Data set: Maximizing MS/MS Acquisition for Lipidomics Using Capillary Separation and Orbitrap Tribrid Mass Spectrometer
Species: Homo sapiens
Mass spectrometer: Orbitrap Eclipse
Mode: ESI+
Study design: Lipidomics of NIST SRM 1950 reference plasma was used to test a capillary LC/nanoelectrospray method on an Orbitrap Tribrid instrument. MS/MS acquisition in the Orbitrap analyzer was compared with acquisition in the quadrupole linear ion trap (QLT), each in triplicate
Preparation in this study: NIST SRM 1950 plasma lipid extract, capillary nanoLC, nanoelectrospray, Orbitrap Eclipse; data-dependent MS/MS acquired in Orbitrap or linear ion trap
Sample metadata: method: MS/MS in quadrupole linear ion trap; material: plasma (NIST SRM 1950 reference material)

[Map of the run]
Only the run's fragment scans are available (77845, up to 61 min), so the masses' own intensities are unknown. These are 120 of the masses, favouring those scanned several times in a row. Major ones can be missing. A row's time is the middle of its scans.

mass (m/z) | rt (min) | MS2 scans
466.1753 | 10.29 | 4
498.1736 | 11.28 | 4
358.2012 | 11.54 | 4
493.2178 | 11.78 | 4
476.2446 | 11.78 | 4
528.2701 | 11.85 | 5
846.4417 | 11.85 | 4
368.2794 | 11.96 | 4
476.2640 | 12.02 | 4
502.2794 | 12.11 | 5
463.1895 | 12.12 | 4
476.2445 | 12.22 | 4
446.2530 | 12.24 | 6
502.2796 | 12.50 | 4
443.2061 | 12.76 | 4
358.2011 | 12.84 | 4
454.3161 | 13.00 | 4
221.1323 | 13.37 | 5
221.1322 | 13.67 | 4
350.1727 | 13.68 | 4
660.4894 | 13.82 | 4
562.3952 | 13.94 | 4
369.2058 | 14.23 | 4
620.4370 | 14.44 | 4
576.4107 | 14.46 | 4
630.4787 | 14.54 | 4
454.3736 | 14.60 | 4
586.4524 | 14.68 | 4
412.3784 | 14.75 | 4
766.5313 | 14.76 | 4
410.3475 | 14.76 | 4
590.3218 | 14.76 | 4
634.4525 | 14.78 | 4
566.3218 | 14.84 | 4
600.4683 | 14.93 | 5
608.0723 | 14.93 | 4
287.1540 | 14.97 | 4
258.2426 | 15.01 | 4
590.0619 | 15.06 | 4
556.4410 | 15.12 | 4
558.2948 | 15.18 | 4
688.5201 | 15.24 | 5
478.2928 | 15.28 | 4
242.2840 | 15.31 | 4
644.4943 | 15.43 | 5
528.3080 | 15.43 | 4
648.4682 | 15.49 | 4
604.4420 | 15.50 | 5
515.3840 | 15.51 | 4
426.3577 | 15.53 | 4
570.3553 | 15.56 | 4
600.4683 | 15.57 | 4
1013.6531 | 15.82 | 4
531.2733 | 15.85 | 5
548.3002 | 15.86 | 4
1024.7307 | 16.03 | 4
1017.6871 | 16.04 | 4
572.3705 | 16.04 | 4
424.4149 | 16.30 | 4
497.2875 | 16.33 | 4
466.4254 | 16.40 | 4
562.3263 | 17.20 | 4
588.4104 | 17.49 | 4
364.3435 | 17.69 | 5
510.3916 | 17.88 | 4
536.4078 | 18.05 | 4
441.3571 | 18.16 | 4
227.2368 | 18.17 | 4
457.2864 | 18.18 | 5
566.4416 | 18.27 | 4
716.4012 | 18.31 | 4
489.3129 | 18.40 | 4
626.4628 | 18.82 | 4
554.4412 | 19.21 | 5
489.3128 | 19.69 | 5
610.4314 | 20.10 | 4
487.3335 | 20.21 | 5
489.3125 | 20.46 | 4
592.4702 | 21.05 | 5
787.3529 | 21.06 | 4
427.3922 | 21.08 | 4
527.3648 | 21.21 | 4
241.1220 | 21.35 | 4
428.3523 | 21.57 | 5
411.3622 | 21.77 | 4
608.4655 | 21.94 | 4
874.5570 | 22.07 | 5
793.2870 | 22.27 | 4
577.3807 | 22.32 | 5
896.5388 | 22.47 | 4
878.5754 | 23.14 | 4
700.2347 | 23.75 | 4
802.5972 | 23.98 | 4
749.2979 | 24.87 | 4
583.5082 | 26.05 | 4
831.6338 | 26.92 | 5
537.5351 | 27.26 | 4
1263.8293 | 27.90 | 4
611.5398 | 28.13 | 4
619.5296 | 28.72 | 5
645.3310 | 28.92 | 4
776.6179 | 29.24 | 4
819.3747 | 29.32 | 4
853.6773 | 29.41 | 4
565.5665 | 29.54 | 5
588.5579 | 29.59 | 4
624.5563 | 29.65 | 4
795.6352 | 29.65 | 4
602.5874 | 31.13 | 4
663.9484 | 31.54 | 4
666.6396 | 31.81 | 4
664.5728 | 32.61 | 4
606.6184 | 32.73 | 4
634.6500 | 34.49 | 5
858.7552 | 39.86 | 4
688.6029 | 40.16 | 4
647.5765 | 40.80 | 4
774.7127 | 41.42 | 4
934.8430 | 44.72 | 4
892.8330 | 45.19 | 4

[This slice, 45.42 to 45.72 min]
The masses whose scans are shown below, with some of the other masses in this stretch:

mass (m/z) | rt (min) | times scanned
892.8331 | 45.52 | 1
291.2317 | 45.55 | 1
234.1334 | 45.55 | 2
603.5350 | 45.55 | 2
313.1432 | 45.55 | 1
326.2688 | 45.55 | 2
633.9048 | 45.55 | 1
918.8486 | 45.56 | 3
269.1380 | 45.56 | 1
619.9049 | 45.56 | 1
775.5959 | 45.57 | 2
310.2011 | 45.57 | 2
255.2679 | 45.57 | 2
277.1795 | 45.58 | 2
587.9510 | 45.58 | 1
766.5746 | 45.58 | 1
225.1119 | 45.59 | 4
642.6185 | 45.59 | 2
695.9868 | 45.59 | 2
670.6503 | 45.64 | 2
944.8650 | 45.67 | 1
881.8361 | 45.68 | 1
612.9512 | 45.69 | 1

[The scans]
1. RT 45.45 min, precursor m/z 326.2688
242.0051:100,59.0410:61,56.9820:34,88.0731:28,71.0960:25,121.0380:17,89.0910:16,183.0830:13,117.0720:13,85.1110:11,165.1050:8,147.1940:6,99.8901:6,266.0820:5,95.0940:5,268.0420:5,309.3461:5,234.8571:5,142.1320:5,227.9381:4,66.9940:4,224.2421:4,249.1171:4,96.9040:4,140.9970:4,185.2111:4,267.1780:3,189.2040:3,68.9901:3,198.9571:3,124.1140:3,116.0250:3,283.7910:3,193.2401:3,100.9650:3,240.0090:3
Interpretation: Ion formula probably C19H36NO3+. Some main peaks are unassigned, so the spectrum may be mixed.

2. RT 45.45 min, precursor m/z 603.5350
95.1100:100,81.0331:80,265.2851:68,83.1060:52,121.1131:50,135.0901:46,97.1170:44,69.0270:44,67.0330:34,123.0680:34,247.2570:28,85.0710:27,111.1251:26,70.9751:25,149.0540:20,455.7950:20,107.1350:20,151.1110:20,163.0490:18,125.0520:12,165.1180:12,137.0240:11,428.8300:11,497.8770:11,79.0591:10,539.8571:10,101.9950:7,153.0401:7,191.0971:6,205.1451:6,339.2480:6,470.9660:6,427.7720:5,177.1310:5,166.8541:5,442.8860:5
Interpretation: No formula scored well. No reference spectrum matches.

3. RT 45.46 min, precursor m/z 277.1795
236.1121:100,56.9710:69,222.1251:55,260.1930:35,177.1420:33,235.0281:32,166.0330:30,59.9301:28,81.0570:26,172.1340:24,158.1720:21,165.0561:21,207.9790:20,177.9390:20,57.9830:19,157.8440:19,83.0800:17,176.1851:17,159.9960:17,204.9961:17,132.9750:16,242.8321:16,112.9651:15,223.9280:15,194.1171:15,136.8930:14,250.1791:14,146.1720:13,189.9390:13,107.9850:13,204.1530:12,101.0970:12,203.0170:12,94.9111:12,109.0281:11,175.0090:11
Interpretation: Ion formula probably C17H25O3+. This ion alone may not settle the call. Some main peaks are unassigned, so the spectrum may be mixed.

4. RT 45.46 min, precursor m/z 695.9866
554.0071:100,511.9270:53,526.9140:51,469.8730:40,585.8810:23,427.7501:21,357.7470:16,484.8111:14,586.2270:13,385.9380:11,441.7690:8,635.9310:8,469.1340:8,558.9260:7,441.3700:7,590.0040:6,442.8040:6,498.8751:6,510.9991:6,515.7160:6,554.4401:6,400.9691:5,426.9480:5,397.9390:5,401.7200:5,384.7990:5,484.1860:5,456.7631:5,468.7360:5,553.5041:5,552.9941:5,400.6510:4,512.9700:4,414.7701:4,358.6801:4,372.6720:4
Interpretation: Reads as inorganic or metal-containing ion. Estimated probability 0.65.

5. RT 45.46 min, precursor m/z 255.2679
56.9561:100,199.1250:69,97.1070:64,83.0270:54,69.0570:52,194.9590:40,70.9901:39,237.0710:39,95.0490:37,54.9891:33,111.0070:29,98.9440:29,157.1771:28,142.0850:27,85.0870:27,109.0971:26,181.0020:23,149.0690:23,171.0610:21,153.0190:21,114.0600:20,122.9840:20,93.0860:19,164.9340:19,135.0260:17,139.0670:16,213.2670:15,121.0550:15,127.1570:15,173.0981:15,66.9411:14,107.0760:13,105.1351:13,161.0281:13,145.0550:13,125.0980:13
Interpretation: No formula scored well. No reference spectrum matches.

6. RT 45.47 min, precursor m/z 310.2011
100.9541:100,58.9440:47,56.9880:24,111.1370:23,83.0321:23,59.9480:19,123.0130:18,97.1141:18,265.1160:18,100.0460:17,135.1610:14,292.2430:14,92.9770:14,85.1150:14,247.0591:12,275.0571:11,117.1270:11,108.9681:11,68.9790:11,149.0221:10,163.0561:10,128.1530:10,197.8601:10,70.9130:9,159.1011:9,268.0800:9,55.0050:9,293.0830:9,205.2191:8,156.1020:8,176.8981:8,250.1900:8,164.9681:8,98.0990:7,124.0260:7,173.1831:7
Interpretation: Ion formula probably C17H28NO4+. Some main peaks are unassigned, so the spectrum may be mixed.

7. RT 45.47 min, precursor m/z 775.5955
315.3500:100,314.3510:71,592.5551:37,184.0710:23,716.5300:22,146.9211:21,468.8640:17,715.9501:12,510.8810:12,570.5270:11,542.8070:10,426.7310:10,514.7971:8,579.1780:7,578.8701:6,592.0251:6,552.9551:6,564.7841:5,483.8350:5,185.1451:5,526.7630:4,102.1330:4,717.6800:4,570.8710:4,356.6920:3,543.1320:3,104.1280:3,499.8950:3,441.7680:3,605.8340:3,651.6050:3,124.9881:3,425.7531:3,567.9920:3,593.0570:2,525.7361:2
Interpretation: Composition C42H84N2O8P+; not identified further. Some main peaks are unassigned, so the spectrum may be mixed.

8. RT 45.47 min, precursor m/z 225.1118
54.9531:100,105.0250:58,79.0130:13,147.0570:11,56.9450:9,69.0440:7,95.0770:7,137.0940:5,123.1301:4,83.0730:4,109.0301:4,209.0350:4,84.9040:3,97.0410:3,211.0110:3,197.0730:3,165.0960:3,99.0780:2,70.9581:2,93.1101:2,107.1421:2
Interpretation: Composition C12H17O4+; not identified further. This scan alone may not settle the call.

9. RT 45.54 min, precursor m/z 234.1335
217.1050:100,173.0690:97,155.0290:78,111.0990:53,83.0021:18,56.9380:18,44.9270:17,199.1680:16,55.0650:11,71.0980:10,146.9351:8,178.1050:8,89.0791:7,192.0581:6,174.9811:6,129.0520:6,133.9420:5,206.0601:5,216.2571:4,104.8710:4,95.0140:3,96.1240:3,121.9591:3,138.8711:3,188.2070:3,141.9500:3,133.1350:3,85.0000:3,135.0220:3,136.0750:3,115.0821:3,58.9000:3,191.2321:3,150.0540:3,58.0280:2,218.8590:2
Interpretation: Ion formula probably C10H20NO5+.

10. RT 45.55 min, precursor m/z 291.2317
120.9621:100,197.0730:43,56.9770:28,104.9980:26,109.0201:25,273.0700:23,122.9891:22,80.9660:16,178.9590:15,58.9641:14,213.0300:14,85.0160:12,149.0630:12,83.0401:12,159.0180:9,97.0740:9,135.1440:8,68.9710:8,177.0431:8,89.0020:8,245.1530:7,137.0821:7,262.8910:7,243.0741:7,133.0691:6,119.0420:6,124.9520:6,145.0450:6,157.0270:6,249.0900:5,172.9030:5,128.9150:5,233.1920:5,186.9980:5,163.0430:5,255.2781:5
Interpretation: Ion formula probably C19H31O2+. Some main peaks are unassigned, so the spectrum may be mixed.

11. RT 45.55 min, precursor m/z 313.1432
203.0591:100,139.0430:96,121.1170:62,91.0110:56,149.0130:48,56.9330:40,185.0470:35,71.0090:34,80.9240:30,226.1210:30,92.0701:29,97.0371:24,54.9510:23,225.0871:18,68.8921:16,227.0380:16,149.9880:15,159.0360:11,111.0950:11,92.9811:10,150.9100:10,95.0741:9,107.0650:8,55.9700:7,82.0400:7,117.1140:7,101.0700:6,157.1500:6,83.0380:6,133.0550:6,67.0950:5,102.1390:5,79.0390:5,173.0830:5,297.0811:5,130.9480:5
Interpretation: No formula scored well. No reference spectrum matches.

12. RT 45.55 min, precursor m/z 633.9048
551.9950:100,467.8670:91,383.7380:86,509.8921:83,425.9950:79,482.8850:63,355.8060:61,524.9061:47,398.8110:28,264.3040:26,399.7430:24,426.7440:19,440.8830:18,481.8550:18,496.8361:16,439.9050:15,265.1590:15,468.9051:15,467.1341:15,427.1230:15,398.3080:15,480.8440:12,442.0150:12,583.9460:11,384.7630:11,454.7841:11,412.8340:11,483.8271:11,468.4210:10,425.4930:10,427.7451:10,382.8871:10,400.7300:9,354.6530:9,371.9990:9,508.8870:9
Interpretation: Reads as inorganic or metal-containing ion. Estimated probability 0.65.

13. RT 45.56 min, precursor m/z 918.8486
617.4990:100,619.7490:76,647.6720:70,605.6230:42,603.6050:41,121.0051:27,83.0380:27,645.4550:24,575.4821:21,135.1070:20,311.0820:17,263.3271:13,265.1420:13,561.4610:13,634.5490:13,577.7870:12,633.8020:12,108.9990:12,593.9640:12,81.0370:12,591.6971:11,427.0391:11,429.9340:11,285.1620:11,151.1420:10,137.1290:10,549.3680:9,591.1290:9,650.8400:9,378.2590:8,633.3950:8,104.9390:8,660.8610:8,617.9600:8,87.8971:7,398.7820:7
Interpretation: Ion formula probably C58H112NO6+.

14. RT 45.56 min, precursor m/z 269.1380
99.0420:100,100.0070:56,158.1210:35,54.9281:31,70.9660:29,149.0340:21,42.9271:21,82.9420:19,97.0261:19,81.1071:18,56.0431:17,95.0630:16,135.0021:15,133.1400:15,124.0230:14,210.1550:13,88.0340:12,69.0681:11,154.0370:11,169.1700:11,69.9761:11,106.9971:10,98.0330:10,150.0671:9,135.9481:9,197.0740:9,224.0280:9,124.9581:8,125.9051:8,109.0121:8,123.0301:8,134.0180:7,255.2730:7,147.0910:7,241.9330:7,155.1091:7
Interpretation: No formula scored well. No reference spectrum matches.

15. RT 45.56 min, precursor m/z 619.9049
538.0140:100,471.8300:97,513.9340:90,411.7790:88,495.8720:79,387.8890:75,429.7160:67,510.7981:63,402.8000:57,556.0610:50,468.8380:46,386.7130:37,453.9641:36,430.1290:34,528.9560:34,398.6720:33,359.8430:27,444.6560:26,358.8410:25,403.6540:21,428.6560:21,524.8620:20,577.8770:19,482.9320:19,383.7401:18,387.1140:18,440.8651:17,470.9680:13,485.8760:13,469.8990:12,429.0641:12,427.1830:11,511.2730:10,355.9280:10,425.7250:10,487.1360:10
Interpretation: Reads as inorganic or metal-containing ion. Estimated probability 0.65.

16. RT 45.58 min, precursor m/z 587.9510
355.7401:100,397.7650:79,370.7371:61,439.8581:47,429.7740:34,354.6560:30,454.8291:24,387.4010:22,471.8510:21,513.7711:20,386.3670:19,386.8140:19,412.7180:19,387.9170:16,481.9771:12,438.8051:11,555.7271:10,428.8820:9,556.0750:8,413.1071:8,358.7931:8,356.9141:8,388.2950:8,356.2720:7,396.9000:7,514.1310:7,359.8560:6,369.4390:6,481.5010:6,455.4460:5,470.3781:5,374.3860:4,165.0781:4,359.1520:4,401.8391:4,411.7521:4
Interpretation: Reads as inorganic or metal-containing ion. Estimated probability 0.65.

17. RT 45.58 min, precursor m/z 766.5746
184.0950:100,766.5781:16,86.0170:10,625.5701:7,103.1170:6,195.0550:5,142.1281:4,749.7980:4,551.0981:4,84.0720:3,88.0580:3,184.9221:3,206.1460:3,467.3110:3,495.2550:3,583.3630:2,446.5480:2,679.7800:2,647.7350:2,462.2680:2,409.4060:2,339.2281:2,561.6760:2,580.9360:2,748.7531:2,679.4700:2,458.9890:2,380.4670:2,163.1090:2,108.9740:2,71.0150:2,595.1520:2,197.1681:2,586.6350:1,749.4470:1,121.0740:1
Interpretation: Ion formula probably C44H81NO7P+. This scan alone may not settle the call.

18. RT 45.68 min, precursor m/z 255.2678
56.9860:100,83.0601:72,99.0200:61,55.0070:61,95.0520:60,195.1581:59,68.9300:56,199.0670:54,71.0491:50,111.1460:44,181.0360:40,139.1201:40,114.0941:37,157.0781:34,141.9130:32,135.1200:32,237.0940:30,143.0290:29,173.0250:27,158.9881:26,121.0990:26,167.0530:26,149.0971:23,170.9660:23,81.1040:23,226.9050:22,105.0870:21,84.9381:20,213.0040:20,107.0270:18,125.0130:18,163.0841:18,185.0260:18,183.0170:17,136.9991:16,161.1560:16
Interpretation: No formula scored well. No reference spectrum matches.

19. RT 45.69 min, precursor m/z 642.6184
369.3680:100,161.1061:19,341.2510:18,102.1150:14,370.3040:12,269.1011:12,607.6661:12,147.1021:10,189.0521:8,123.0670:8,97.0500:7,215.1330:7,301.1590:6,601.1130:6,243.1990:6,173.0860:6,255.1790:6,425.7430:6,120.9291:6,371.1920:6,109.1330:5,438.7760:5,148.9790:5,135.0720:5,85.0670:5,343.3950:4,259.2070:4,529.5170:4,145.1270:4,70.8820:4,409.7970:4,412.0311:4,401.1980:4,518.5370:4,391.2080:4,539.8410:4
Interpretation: Ion formula probably C43H80NO2+. Some main peaks are unassigned, so the spectrum may be mixed.

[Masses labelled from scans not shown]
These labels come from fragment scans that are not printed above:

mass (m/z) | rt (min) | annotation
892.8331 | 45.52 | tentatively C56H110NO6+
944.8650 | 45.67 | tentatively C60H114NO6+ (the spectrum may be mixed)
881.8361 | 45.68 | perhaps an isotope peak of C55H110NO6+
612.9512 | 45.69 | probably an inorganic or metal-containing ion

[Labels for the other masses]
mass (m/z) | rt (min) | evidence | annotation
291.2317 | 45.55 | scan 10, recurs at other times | tentatively C19H31O2+ (the spectrum may be mixed) (perhaps background, or a peak's tail)
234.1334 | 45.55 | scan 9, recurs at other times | tentatively C10H20NO5+ (perhaps background, or a peak's tail)
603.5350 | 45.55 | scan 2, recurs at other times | unassigned (perhaps background, or a peak's tail)
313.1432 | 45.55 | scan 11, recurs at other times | unassigned (perhaps background, or a peak's tail)
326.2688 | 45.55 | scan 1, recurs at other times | tentatively C19H36NO3+ (the spectrum may be mixed) (perhaps background, or a peak's tail)
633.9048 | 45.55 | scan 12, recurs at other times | probably an inorganic or metal-containing ion (perhaps background, or a peak's tail)
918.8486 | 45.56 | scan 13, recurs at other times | tentatively C58H112NO6+ (perhaps background, or a peak's tail)
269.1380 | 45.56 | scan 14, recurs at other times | unassigned (perhaps background, or a peak's tail)
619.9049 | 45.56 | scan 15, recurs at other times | probably an inorganic or metal-containing ion (perhaps background, or a peak's tail)
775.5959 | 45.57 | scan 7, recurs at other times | probably C42H84N2O8P+ (the spectrum may be mixed) (perhaps background, or a peak's tail)
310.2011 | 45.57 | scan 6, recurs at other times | tentatively C17H28NO4+ (the spectrum may be mixed) (perhaps background, or a peak's tail)
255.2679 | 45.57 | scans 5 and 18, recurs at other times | unassigned (perhaps background, or a peak's tail)
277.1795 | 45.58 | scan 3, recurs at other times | tentatively C17H25O3+ (the spectrum may be mixed) (perhaps background, or a peak's tail)
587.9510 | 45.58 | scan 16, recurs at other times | probably an inorganic or metal-containing ion (perhaps background, or a peak's tail)
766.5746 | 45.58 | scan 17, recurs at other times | tentatively C44H81NO7P+ (perhaps background, or a peak's tail)
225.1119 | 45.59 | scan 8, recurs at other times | probably C12H17O4+ (perhaps background, or a peak's tail)
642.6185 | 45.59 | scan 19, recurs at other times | tentatively C43H80NO2+ (the spectrum may be mixed) (perhaps background, or a peak's tail)
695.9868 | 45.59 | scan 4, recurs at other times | probably an inorganic or metal-containing ion (perhaps background, or a peak's tail)
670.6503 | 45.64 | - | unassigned